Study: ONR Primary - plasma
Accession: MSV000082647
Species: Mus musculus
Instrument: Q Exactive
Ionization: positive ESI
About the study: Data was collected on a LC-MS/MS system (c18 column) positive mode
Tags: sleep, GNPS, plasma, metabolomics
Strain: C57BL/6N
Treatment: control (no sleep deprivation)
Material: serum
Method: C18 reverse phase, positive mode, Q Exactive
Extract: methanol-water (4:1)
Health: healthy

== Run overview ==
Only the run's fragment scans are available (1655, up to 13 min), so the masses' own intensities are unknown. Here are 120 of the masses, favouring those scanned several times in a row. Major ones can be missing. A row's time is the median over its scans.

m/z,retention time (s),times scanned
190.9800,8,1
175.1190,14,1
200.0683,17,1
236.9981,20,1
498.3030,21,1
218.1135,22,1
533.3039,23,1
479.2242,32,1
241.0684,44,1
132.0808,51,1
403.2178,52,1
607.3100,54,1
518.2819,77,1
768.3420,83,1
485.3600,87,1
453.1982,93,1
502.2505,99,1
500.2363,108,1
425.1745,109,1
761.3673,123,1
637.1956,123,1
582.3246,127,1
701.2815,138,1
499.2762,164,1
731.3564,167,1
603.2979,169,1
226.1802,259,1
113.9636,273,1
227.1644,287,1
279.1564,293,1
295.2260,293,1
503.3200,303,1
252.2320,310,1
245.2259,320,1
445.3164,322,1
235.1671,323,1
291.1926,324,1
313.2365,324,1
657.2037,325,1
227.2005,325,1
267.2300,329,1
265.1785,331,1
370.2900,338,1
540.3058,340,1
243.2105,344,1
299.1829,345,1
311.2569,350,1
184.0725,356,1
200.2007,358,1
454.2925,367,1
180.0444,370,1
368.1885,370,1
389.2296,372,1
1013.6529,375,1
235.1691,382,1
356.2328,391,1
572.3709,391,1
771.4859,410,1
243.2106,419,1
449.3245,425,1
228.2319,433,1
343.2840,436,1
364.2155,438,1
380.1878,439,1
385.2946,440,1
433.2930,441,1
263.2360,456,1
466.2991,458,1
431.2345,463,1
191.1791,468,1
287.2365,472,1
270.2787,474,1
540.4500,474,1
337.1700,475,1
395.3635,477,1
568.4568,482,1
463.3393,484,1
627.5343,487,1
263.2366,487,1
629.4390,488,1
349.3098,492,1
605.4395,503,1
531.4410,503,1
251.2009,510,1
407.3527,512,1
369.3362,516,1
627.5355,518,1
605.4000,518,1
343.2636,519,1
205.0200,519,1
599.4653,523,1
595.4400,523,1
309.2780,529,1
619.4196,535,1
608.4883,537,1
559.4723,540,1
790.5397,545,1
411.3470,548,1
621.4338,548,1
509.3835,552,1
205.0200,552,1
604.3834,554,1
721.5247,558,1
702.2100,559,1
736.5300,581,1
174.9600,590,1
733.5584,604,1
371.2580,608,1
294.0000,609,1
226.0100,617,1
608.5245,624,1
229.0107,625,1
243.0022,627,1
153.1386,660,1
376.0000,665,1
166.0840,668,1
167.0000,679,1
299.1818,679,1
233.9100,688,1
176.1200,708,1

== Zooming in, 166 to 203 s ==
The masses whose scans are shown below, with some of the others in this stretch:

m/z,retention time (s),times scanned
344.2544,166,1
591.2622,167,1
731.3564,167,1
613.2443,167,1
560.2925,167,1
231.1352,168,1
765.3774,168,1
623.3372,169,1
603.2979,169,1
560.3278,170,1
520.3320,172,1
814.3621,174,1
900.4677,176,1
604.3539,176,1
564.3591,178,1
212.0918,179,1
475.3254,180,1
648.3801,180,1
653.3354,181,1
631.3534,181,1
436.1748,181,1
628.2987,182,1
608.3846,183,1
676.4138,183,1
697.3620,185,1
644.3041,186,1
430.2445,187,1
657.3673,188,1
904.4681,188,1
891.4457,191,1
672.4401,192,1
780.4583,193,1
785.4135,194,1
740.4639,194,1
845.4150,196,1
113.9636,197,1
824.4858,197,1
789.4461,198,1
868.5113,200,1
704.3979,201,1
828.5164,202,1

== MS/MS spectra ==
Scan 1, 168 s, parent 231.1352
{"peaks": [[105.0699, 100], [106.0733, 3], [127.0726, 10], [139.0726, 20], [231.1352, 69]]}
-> [M+H]+ of C11H14N6; best candidate, uncertain: 2-N-[(2-methylphenyl)methyl]-1,3,5-triazine-2,4,6-triamine, Cc1ccccc1CNc1nc(N)nc(N)n1. Confidence 0.51. Class: Benzene and substituted derivatives.
Possible structures for C11H14N6 [M+H]+ (probability):
2-N-[(2-methylphenyl)methyl]-1,3,5-triazine-2,4,6-triamine, Cc1ccccc1CNc1nc(N)nc(N)n1, p=0.51
2-N-[(4-methylphenyl)methyl]-1,3,5-triazine-2,4,6-triamine, Cc1ccc(CNc2nc(N)nc(N)n2)cc1, p=0.04
something else, p=0.45

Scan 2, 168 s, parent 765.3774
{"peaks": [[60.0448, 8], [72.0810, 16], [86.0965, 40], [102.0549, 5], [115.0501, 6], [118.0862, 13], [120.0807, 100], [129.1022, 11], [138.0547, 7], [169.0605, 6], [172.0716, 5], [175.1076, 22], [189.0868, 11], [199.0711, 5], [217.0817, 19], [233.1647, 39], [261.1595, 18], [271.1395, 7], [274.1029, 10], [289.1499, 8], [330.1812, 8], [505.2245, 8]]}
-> C34H53N8O12+; most likely C34H52N8O12 as [M+H]+. No structure assigned. Confidence 0.88.
Fragment ions:
60.0448 = C2H6NO+
72.0810 = C4H10N+
86.0965 = C5H12N+
102.0549 = C4H8NO2+
115.0501 = C4H7N2O2+
118.0862 = C5H12NO2+
120.0807 = C8H10N+
129.1022 = C6H13N2O+
138.0547 = C7H8NO2+
169.0605 = C7H9N2O3+
172.0716 = C6H10N3O3+
175.1076 = C7H15N2O3+
189.0868 = C7H13N2O4+
199.0711 = C8H11N2O4+
217.0817 = C8H13N2O5+
233.1647 = C14H21N2O+
261.1595 = C15H21N2O2+
274.1029 = C10H16N3O6+
289.1499 = C11H21N4O5+
330.1812 = C18H24N3O3+
505.2245 = C19H33N6O10+

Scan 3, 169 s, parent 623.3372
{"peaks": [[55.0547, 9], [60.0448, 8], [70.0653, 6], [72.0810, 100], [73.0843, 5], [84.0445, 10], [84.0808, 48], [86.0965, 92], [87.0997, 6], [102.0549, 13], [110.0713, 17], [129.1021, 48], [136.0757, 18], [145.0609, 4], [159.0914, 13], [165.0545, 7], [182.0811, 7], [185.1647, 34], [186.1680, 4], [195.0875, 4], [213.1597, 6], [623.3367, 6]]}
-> Low-mass fragments fit 159.0914 C10H11N2+, 136.0757 C8H10NO+, 129.1021 C6H13N2O+, 110.0713 C5H8N3+, 102.0549 C4H8NO2+, 86.0965 C5H12N+, 84.0808 C5H10N+, 84.0445 C4H6NO+, 72.0810 C4H10N+, 70.0653 C4H8N+, 60.0448 C2H6NO+, 55.0547 C4H7+. Often a marker: 136.0757 (tyrosine immonium), 110.0713 (histidine immonium), 86.0965 (leucine or isoleucine immonium); isomers are possible.

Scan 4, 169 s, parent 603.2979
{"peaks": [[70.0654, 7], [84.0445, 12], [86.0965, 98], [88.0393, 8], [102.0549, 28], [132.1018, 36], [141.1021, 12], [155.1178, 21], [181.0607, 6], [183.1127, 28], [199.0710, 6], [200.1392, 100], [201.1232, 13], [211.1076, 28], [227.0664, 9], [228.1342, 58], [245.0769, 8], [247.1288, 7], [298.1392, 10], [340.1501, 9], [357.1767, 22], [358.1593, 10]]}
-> Best ion formula, uncertain: C25H43N6O11+. Confidence 0.52.
Fragment ions:
70.0654 = C4H8N+
84.0445 = C4H6NO+
86.0965 = C5H12N+
88.0393 = C3H6NO2+
102.0549 = C4H8NO2+
132.1018 = C6H14NO2+
141.1021 = C7H13N2O+
155.1178 = C8H15N2O+
181.0607 = C8H9N2O3+
183.1127 = C9H15N2O2+
199.0710 = C8H11N2O4+
200.1392 = C9H18N3O2+
201.1232 = C9H17N2O3+
211.1076 = C10H15N2O3+
227.0664 = C9H11N2O5+
228.1342 = C10H18N3O3+
245.0769 = C9H13N2O6+
247.1288 = C10H19N2O5+
298.1392 = C13H20N3O5+
340.1501 = C15H22N3O6+

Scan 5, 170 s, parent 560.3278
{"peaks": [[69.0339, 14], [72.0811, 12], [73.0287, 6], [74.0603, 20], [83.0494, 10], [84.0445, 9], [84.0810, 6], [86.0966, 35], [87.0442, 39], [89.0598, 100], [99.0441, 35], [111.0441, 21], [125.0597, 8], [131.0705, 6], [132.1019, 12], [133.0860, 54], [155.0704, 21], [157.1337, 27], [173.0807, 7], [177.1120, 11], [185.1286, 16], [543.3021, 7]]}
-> The ion is C24H50NO13+. Confidence 0.99.
Fragment ions:
69.0339 = C4H5O+
73.0287 = C3H5O2+
83.0494 = C5H7O+
87.0442 = C4H7O2+
89.0598 = C4H9O2+
99.0441 = C5H7O2+
111.0441 = C6H7O2+
125.0597 = C7H9O2+
131.0705 = C6H11O3+
133.0860 = C6H13O3+
155.0704 = C8H11O3+
173.0807 = C8H13O4+
177.1120 = C8H17O4+
543.3021 = C24H47O13+ (NH3 lost)

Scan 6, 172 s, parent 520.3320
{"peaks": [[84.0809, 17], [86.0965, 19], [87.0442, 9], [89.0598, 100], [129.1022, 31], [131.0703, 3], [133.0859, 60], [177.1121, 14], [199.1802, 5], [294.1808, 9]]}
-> Best structure, with high confidence: undecaethylene glycol, OCCOCCOCCOCCOCCOCCOCCOCCOCCOCCOCCO (C22H46O12, [M+NH4]+). Confidence 0.92.
Fragment ions:
87.0442 = C4H7O2+
89.0598 = C4H9O2+ from *CCOCCO
133.0859 = C6H13O3+ from *CCOCCOCCO
177.1121 = C8H17O4+ from *CCOCCOCCOCCO
Possible structures for C22H46O12 [M+NH4]+ (probability):
undecaethylene glycol, OCCOCCOCCOCCOCCOCCOCCOCCOCCOCCOCCO, p=0.92
something else, p=0.08

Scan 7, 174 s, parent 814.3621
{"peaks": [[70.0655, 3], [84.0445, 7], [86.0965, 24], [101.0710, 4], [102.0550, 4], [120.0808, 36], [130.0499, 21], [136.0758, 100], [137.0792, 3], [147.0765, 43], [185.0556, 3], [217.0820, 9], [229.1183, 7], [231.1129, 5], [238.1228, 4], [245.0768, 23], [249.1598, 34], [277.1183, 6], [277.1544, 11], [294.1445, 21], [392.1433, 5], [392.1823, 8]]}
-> The ion is C38H52N7O13+. Confidence 0.98.
Fragment ions:
84.0445 = C4H6NO+
86.0965 = C5H12N+
102.0550 = C4H8NO2+
120.0808 = C8H10N+
130.0499 = C5H8NO3+
136.0758 = C8H10NO+
147.0765 = C5H11N2O3+
217.0820 = C8H13N2O5+
229.1183 = C10H17N2O4+
231.1129 = C13H15N2O2+
245.0768 = C9H13N2O6+
249.1598 = C14H21N2O2+
277.1183 = C14H17N2O4+
277.1544 = C15H21N2O3+
294.1445 = C14H20N3O4+
392.1433 = C30H18N+

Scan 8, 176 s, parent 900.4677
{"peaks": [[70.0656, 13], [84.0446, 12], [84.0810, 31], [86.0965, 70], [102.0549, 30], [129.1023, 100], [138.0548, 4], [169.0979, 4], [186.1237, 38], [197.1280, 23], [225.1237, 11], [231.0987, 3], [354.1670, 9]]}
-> Low-mass fragments fit 129.1023 C6H13N2O+, 102.0549 C4H8NO2+, 86.0965 C5H12N+, 84.0810 C5H10N+, 84.0446 C4H6NO+, 70.0656 C4H8N+. Often a marker: 86.0965 (leucine or isoleucine immonium), 84.0810 (lysine or pipecolate immonium); isomers are possible.

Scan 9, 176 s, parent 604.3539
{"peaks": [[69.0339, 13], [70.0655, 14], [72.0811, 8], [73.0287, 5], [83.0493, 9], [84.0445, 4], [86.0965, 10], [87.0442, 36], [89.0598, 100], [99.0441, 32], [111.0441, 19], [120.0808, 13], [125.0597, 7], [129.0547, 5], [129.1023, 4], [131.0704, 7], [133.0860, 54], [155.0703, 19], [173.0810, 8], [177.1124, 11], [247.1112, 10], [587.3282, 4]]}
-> C26H54NO14+; most likely C26H50O14 as [M+NH4]+. No structure assigned. Confidence 0.94.
Fragment ions:
69.0339 = C4H5O+
73.0287 = C3H5O2+
83.0493 = C5H7O+
87.0442 = C4H7O2+
89.0598 = C4H9O2+
99.0441 = C5H7O2+
111.0441 = C6H7O2+
125.0597 = C7H9O2+
129.0547 = C6H9O3+
131.0704 = C6H11O3+
133.0860 = C6H13O3+
155.0703 = C8H11O3+
173.0810 = C8H13O4+
177.1124 = C8H17O4+
247.1112 = C18H15O+

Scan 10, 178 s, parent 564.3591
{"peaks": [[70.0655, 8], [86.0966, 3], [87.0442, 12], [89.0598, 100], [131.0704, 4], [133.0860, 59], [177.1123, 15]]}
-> The ion is C24H54NO13+. Confidence 1.00.
Fragment ions:
87.0442 = C4H7O2+
89.0598 = C4H9O2+
133.0860 = C6H13O3+
177.1123 = C8H17O4+

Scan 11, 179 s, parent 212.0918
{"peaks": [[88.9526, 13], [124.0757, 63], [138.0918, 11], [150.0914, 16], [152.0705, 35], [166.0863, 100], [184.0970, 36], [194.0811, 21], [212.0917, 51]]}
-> C10H14NO4+; most likely C10H13NO4 as [M+H]+. No structure assigned. Confidence 0.86.
Fragment ions:
124.0757 = C7H10NO+ (C3H4O3 lost)
138.0918 = C8H12NO+ (C2H2O3 lost)
150.0914 = C9H12NO+ (CH2O3 lost)
152.0705 = C8H10NO2+ (C2H4O2 lost)
166.0863 = C9H12NO2+ (CH2O2 lost)
184.0970 = C9H14NO3+ (CO lost)
194.0811 = C10H12NO3+ (H2O lost)
212.0917 = precursor

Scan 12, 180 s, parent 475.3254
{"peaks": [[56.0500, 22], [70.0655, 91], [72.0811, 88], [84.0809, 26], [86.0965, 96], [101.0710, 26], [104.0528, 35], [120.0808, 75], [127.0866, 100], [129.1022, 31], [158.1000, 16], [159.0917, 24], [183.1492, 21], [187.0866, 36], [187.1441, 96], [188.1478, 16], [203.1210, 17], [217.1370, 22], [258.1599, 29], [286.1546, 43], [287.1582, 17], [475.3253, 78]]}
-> C24H44N4NaO4+; most likely C24H44N4O4 as [M+Na]+. No structure assigned. This ion alone may not settle the call. Confidence 0.79.
Fragment ions:
56.0500 = C3H6N+
70.0655 = C4H8N+
72.0811 = C4H10N+
84.0809 = C5H10N+
86.0965 = C5H12N+
101.0710 = C4H9N2O+
120.0808 = C8H10N+
127.0866 = C6H11N2O+
129.1022 = C6H13N2O+
159.0917 = C10H11N2+
183.1492 = C10H19N2O+
187.0866 = C11H11N2O+
187.1441 = C9H19N2O2+
258.1599 = C15H20N3O+
286.1546 = C16H23NaO3+•
475.3253 = precursor

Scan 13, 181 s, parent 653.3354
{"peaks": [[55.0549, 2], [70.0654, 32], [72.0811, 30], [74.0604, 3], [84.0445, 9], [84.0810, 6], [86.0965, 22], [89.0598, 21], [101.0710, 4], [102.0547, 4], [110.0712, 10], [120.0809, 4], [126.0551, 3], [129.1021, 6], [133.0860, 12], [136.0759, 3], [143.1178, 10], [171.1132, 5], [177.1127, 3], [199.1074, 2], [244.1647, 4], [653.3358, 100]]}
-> Formula candidates: C26H49N6O13+ 0.08. Low-mass fragments fit 171.1132 C8H15N2O2+, 143.1178 C7H15N2O+, 136.0759 C8H10NO+, 133.0860 C6H13O3+, 129.1021 C6H13N2O+, 126.0551 C6H8NO2+, 120.0809 C8H10N+, 110.0712 C5H8N3+, 102.0547 C4H8NO2+, 101.0710 C4H9N2O+, 89.0598 C4H9O2+, 86.0965 C5H12N+, 84.0810 C5H10N+, 84.0445 C4H6NO+, 74.0604 C3H8NO+, 72.0811 C4H10N+, 70.0654 C4H8N+, 55.0549 C4H7+. Often a marker: 133.0860 (polyethylene glycol unit), 110.0712 (histidine immonium), 89.0598 (polyethylene glycol unit); isomers are possible.

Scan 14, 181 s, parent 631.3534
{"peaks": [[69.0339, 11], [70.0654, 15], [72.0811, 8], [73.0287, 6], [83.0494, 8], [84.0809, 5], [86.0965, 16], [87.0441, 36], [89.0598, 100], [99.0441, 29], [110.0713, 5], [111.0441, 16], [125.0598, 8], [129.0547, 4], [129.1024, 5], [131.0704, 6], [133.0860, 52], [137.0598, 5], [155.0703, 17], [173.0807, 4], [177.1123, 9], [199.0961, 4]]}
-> Low-mass fragments fit 155.0703 C8H11O3+, 133.0860 C6H13O3+, 131.0704 C6H11O3+, 129.1024 C6H13N2O+, 125.0598 C7H9O2+, 111.0441 C6H7O2+, 99.0441 C5H7O2+, 89.0598 C4H9O2+, 87.0441 C4H7O2+, 86.0965 C5H12N+, 84.0809 C5H10N+, 83.0494 C5H7O+, 73.0287 C3H5O2+, 72.0811 C4H10N+, 70.0654 C4H8N+, 69.0339 C4H5O+. Often a marker: 133.0860 (polyethylene glycol unit), 89.0598 (polyethylene glycol unit), 86.0965 (leucine or isoleucine immonium); isomers are possible.

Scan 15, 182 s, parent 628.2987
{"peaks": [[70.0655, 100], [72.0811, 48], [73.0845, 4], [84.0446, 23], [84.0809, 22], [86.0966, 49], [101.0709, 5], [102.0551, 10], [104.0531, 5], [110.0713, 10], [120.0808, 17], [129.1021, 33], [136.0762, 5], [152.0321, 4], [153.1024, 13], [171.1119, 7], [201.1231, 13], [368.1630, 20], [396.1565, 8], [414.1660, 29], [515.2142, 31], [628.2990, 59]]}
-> C26H47N5NaO9S+; most likely C26H47N5O9S as [M+Na]+. No structure assigned. This ion alone may not settle the call. Confidence 0.80.
Fragment ions:
70.0655 = C4H8N+
72.0811 = C4H10N+
84.0446 = C4H6NO+
84.0809 = C5H10N+
86.0966 = C5H12N+
101.0709 = C4H9N2O+
102.0551 = C4H8NO2+
104.0531 = C4H10NS+
110.0713 = C5H8N3+
120.0808 = C8H10N+
129.1021 = C6H13N2O+
136.0762 = C8H10NO+
152.0321 = C5H7NNaO3+
153.1024 = C8H13N2O+
201.1231 = C9H17N2O3+
515.2142 = C20H36N4NaO8S+ (C6H11NO lost)
628.2990 = precursor

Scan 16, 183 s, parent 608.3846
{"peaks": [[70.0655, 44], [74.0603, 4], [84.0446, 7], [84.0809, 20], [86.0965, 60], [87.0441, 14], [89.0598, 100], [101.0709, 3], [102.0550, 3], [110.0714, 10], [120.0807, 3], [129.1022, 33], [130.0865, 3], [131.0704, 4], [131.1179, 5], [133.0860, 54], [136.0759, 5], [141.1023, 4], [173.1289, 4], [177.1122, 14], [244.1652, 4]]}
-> Best ion formula, uncertain: C26H58NO14+. Confidence 0.78.
Fragment ions:
87.0441 = C4H7O2+
89.0598 = C4H9O2+
133.0860 = C6H13O3+
177.1122 = C8H17O4+

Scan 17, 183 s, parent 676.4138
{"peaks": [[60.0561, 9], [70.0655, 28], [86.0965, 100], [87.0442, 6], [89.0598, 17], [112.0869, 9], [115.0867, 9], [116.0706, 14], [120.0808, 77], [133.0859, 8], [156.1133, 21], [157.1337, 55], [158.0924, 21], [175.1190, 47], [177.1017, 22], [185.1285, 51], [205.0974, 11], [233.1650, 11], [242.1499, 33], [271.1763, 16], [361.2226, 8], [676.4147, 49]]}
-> Best ion formula, uncertain: C32H54N9O7+. Confidence 0.61.
Fragment ions:
70.0655 = C4H8N+
86.0965 = C5H12N+
87.0442 = C4H7O2+
112.0869 = C5H10N3+
115.0867 = C5H11N2O+
116.0706 = C5H10NO2+
120.0808 = C8H10N+
156.1133 = C7H14N3O+
157.1337 = C8H17N2O+
158.0924 = C6H12N3O2+
175.1190 = C6H15N4O2+
177.1017 = C10H13N2O+
185.1285 = C9H17N2O2+
205.0974 = C11H13N2O2+
233.1650 = C14H21N2O+
242.1499 = C11H20N3O3+
271.1763 = C12H23N4O3+
676.4147 = precursor

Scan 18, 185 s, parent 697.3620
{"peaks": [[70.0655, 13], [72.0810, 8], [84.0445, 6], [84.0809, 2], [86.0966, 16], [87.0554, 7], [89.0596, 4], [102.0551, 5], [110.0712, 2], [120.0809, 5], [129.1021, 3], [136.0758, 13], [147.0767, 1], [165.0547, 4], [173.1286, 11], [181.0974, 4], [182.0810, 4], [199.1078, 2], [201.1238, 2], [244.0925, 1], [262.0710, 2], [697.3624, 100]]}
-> Low-mass fragments fit 173.1286 C8H17N2O2+, 147.0767 C5H11N2O3+, 136.0758 C8H10NO+, 129.1021 C6H13N2O+, 120.0809 C8H10N+, 110.0712 C5H8N3+, 102.0551 C4H8NO2+, 89.0596 C4H9O2+, 87.0554 C3H7N2O+, 86.0966 C5H12N+, 84.0809 C5H10N+, 84.0445 C4H6NO+, 72.0810 C4H10N+, 70.0655 C4H8N+. Often a marker: 136.0758 (tyrosine immonium), 120.0809 (phenylalanine immonium), 110.0712 (histidine immonium); isomers are possible.

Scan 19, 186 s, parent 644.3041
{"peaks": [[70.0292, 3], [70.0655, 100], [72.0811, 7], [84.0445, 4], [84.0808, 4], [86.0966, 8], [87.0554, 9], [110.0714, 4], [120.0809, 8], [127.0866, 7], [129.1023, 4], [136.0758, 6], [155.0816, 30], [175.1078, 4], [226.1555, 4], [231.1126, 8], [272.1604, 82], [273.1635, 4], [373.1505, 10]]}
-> Low-mass fragments fit 155.0816 C7H11N2O2+, 136.0758 C8H10NO+, 127.0866 C6H11N2O+, 120.0809 C8H10N+, 87.0554 C3H7N2O+, 86.0966 C5H12N+, 72.0811 C4H10N+, 70.0655 C4H8N+. Often a marker: 70.0655 (proline immonium); isomers are possible.

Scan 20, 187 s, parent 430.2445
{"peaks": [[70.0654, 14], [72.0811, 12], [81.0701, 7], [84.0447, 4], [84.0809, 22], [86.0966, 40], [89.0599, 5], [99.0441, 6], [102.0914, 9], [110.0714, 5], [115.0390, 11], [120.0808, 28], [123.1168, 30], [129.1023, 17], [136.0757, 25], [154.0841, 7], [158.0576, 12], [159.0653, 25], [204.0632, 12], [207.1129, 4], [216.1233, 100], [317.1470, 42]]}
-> Best ion formula, uncertain: C21H36NO8+. Confidence 0.58.
Fragment ions:
70.0654 = C4H8N+
72.0811 = C4H10N+
81.0701 = C6H9+
84.0447 = C4H6NO+
84.0809 = C5H10N+
86.0966 = C5H12N+
89.0599 = C4H9O2+
99.0441 = C5H7O2+
102.0914 = C5H12NO+
115.0390 = C5H7O3+
120.0808 = C8H10N+
123.1168 = C9H15+
136.0757 = C8H10NO+
159.0653 = C7H11O4+
216.1233 = C10H18NO4+
317.1470 = C14H23NO7+•
Possible structures for C21H35NO8 [M+H]+ (probability):
CC1(C)CC(OC(=O)CCCC(=O)O)CC(C)(C)N1CCOC(=O)CCCC(=O)O (in silico), p=0.14
something else, p=0.86

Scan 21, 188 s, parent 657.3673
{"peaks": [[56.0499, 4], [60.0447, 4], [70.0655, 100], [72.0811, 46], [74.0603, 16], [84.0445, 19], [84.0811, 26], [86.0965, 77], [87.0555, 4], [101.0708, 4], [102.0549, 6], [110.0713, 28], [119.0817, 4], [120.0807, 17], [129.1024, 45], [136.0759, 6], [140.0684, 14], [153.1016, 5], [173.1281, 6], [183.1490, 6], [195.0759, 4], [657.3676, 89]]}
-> Low-mass fragments fit 136.0759 C8H10NO+, 129.1024 C6H13N2O+, 120.0807 C8H10N+, 110.0713 C5H8N3+, 102.0549 C4H8NO2+, 86.0965 C5H12N+, 84.0811 C5H10N+, 84.0445 C4H6NO+, 74.0603 C3H8NO+, 72.0811 C4H10N+, 70.0655 C4H8N+. Often a marker: 120.0807 (phenylalanine immonium), 110.0713 (histidine immonium), 86.0965 (leucine or isoleucine immonium); isomers are possible.

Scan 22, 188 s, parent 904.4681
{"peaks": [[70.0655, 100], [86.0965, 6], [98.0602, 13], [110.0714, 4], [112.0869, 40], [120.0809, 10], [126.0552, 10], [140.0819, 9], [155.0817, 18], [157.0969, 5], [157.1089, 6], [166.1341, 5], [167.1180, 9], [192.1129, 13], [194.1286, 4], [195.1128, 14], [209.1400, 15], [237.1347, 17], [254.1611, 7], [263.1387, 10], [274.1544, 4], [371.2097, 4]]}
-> [M+H]+ of C44H61N11O10; a weak lead is [des-Arg(9)]-bradykinin, N=C(N)NCCCC(N)C(=O)N1CCCC1C(=O)N1CCCC1C(=O)NCC(=O)NC(Cc1ccccc1)C(=O)NC(CO)C(=O)N1CCCC1C(=O)NC(Cc1ccccc1)C(=O)O or something close to it. Confidence 0.70.
Fragment ions:
70.0655 = C4H8N+
86.0965 = C5H12N+
98.0602 = C5H8NO+
112.0869 = C5H10N3+
120.0809 = C8H10N+
126.0552 = C6H8NO2+
140.0819 = C6H10N3O+
155.0817 = C7H11N2O2+
157.0969 = C7H13N2O2+
157.1089 = C6H13N4O+
166.1341 = C9H16N3+
167.1180 = C9H15N2O+
192.1129 = C10H14N3O+
195.1128 = C10H15N2O2+
209.1400 = C10H17N4O+
237.1347 = C11H17N4O2+
254.1611 = C11H20N5O2+
263.1387 = C14H19N2O3+
274.1544 = C15H20N3O2+

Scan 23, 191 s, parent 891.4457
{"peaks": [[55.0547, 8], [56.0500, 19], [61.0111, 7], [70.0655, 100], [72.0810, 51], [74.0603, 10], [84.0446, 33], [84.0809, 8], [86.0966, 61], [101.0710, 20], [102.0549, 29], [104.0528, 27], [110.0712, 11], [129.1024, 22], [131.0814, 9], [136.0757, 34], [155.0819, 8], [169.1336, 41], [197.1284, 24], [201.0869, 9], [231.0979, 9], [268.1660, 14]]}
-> Low-mass fragments fit 169.1336 C9H17N2O+, 155.0819 C7H11N2O2+, 136.0757 C8H10NO+, 131.0814 C5H11N2O2+, 129.1024 C6H13N2O+, 110.0712 C5H8N3+, 102.0549 C4H8NO2+, 101.0710 C4H9N2O+, 86.0966 C5H12N+, 84.0809 C5H10N+, 84.0446 C4H6NO+, 74.0603 C3H8NO+, 72.0810 C4H10N+, 70.0655 C4H8N+, 56.0500 C3H6N+, 55.0547 C4H7+. Often a marker: 136.0757 (tyrosine immonium), 86.0966 (leucine or isoleucine immonium), 84.0446 (glutamate or glutamine fragment); isomers are possible.

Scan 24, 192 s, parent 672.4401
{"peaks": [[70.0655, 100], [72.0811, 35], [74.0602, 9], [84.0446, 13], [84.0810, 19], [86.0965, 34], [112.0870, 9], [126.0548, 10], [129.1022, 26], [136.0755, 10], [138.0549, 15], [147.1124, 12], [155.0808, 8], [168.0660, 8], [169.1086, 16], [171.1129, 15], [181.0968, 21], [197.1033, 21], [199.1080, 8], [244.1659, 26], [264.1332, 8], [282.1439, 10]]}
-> Low-mass fragments fit 171.1129 C8H15N2O2+, 169.1086 C7H13N4O+, 168.0660 C8H10NO3+, 147.1124 C6H15N2O2+, 138.0549 C7H8NO2+, 136.0755 C8H10NO+, 129.1022 C6H13N2O+, 126.0548 C6H8NO2+, 112.0870 C5H10N3+, 86.0965 C5H12N+, 84.0810 C5H10N+, 84.0446 C4H6NO+, 74.0602 C3H8NO+, 72.0811 C4H10N+, 70.0655 C4H8N+. Often a marker: 86.0965 (leucine or isoleucine immonium), 84.0810 (lysine or pipecolate immonium), 70.0655 (proline immonium); isomers are possible.

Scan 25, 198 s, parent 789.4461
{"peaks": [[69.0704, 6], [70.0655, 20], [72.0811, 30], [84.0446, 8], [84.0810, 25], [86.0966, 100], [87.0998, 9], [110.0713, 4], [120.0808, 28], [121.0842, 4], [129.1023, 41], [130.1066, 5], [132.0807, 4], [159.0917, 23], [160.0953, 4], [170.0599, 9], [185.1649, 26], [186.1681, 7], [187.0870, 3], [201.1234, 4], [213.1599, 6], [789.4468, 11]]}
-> Low-mass fragments fit 159.0917 C10H11N2+, 129.1023 C6H13N2O+, 120.0808 C8H10N+, 86.0966 C5H12N+, 84.0810 C5H10N+, 84.0446 C4H6NO+, 72.0811 C4H10N+, 70.0655 C4H8N+, 69.0704 C5H9+. Often a marker: 159.0917 (tryptophan immonium), 120.0808 (phenylalanine immonium), 86.0966 (leucine or isoleucine immonium); isomers are possible.

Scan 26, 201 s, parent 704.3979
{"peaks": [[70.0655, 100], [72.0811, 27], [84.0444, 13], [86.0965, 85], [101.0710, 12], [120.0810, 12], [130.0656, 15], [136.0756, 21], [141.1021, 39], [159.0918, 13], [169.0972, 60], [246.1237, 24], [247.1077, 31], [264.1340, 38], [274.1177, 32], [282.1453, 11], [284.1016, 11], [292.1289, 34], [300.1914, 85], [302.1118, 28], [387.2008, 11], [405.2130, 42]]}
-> Best ion formula, uncertain: C34H54N7O9+. The call may need more than this one scan. Confidence 0.52.
Fragment ions:
70.0655 = C4H8N+
72.0811 = C4H10N+
84.0444 = C4H6NO+
86.0965 = C5H12N+
101.0710 = C4H9N2O+
120.0810 = C8H10N+
130.0656 = C9H8N+
136.0756 = C8H10NO+
141.1021 = C7H13N2O+
159.0918 = C10H11N2+
169.0972 = C8H13N2O2+
246.1237 = C13H16N3O2+
247.1077 = C13H15N2O3+
264.1340 = C13H18N3O3+
274.1177 = C14H16N3O3+
284.1016 = C13H12N6O2+•
292.1289 = C14H18N3O4+
300.1914 = C14H26N3O4+
387.2008 = C19H31O8+
Possible structures for C34H53N7O9 [M+H]+ (probability):
CC(C)CC(N)C(=O)N1CCCC1C(=O)NC(Cc1ccccc1)C(=O)NC(CO)C(=O)NC(CCC(N)=O)C(=O)NC(CC(C)C)C(=O)O, p=0.25
something else, p=0.75

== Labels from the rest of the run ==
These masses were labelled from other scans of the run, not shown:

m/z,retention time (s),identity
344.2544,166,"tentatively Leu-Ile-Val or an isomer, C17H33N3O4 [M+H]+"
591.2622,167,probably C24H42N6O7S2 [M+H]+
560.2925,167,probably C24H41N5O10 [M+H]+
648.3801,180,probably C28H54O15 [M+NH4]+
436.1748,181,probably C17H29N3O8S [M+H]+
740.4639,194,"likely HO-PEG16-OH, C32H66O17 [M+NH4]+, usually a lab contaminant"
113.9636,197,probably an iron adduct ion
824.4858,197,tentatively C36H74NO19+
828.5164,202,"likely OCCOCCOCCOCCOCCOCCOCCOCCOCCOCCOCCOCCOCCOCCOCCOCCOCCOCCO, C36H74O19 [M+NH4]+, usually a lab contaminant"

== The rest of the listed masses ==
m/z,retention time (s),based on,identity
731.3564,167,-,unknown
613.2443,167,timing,probably [M+Na]+ of the molecule that gives 591.2622 (C24H42N6O7S2)
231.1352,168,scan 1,"tentatively 2-N-[(2-methylphenyl)methyl]-1,3,5-triazine-2,4,6-triamine, C11H14N6 [M+H]+"
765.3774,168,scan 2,probably C34H52N8O12 [M+H]+
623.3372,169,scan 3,unknown
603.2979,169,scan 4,tentatively C25H43N6O11+
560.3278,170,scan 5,C24H50NO13+
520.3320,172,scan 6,"undecaethylene glycol, C22H46O12 [M+NH4]+, usually a lab contaminant"
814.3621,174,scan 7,C38H52N7O13+
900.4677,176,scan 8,unknown
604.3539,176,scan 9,probably C26H50O14 [M+NH4]+
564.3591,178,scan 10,C24H54NO13+
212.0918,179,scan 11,probably C10H13NO4 [M+H]+
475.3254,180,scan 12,probably C24H44N4O4 [M+Na]+
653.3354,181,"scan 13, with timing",probably [M+Na]+ of the molecule that gives 648.3801 (C28H54O15)
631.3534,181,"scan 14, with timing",probably [M+H]+ of the molecule that gives 648.3801 (C28H54O15)
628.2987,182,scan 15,probably C26H47N5O9S [M+Na]+
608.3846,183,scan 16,tentatively C26H58NO14+
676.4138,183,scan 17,tentatively C32H54N9O7+
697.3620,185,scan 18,unknown
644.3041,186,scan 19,unknown
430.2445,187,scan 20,tentatively C21H36NO8+
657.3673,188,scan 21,unknown
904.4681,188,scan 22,"tentatively [des-Arg(9)]-bradykinin or an isomer, C44H61N11O10 [M+H]+"
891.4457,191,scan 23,unknown
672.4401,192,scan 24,unknown
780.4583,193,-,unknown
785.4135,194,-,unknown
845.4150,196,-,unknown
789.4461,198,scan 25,unknown
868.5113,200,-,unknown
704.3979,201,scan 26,tentatively C34H54N7O9+

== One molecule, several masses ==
- At 167 s, 2 masses probably come from one molecule, C24H42N6O7S2: 591.2622 [M+H]+ and 613.2443 [M+Na]+.
- At 180 s, 3 masses probably come from one molecule, C28H54O15: 648.3801 [M+NH4]+, 631.3534 [M+H]+ and 653.3354 [M+Na]+.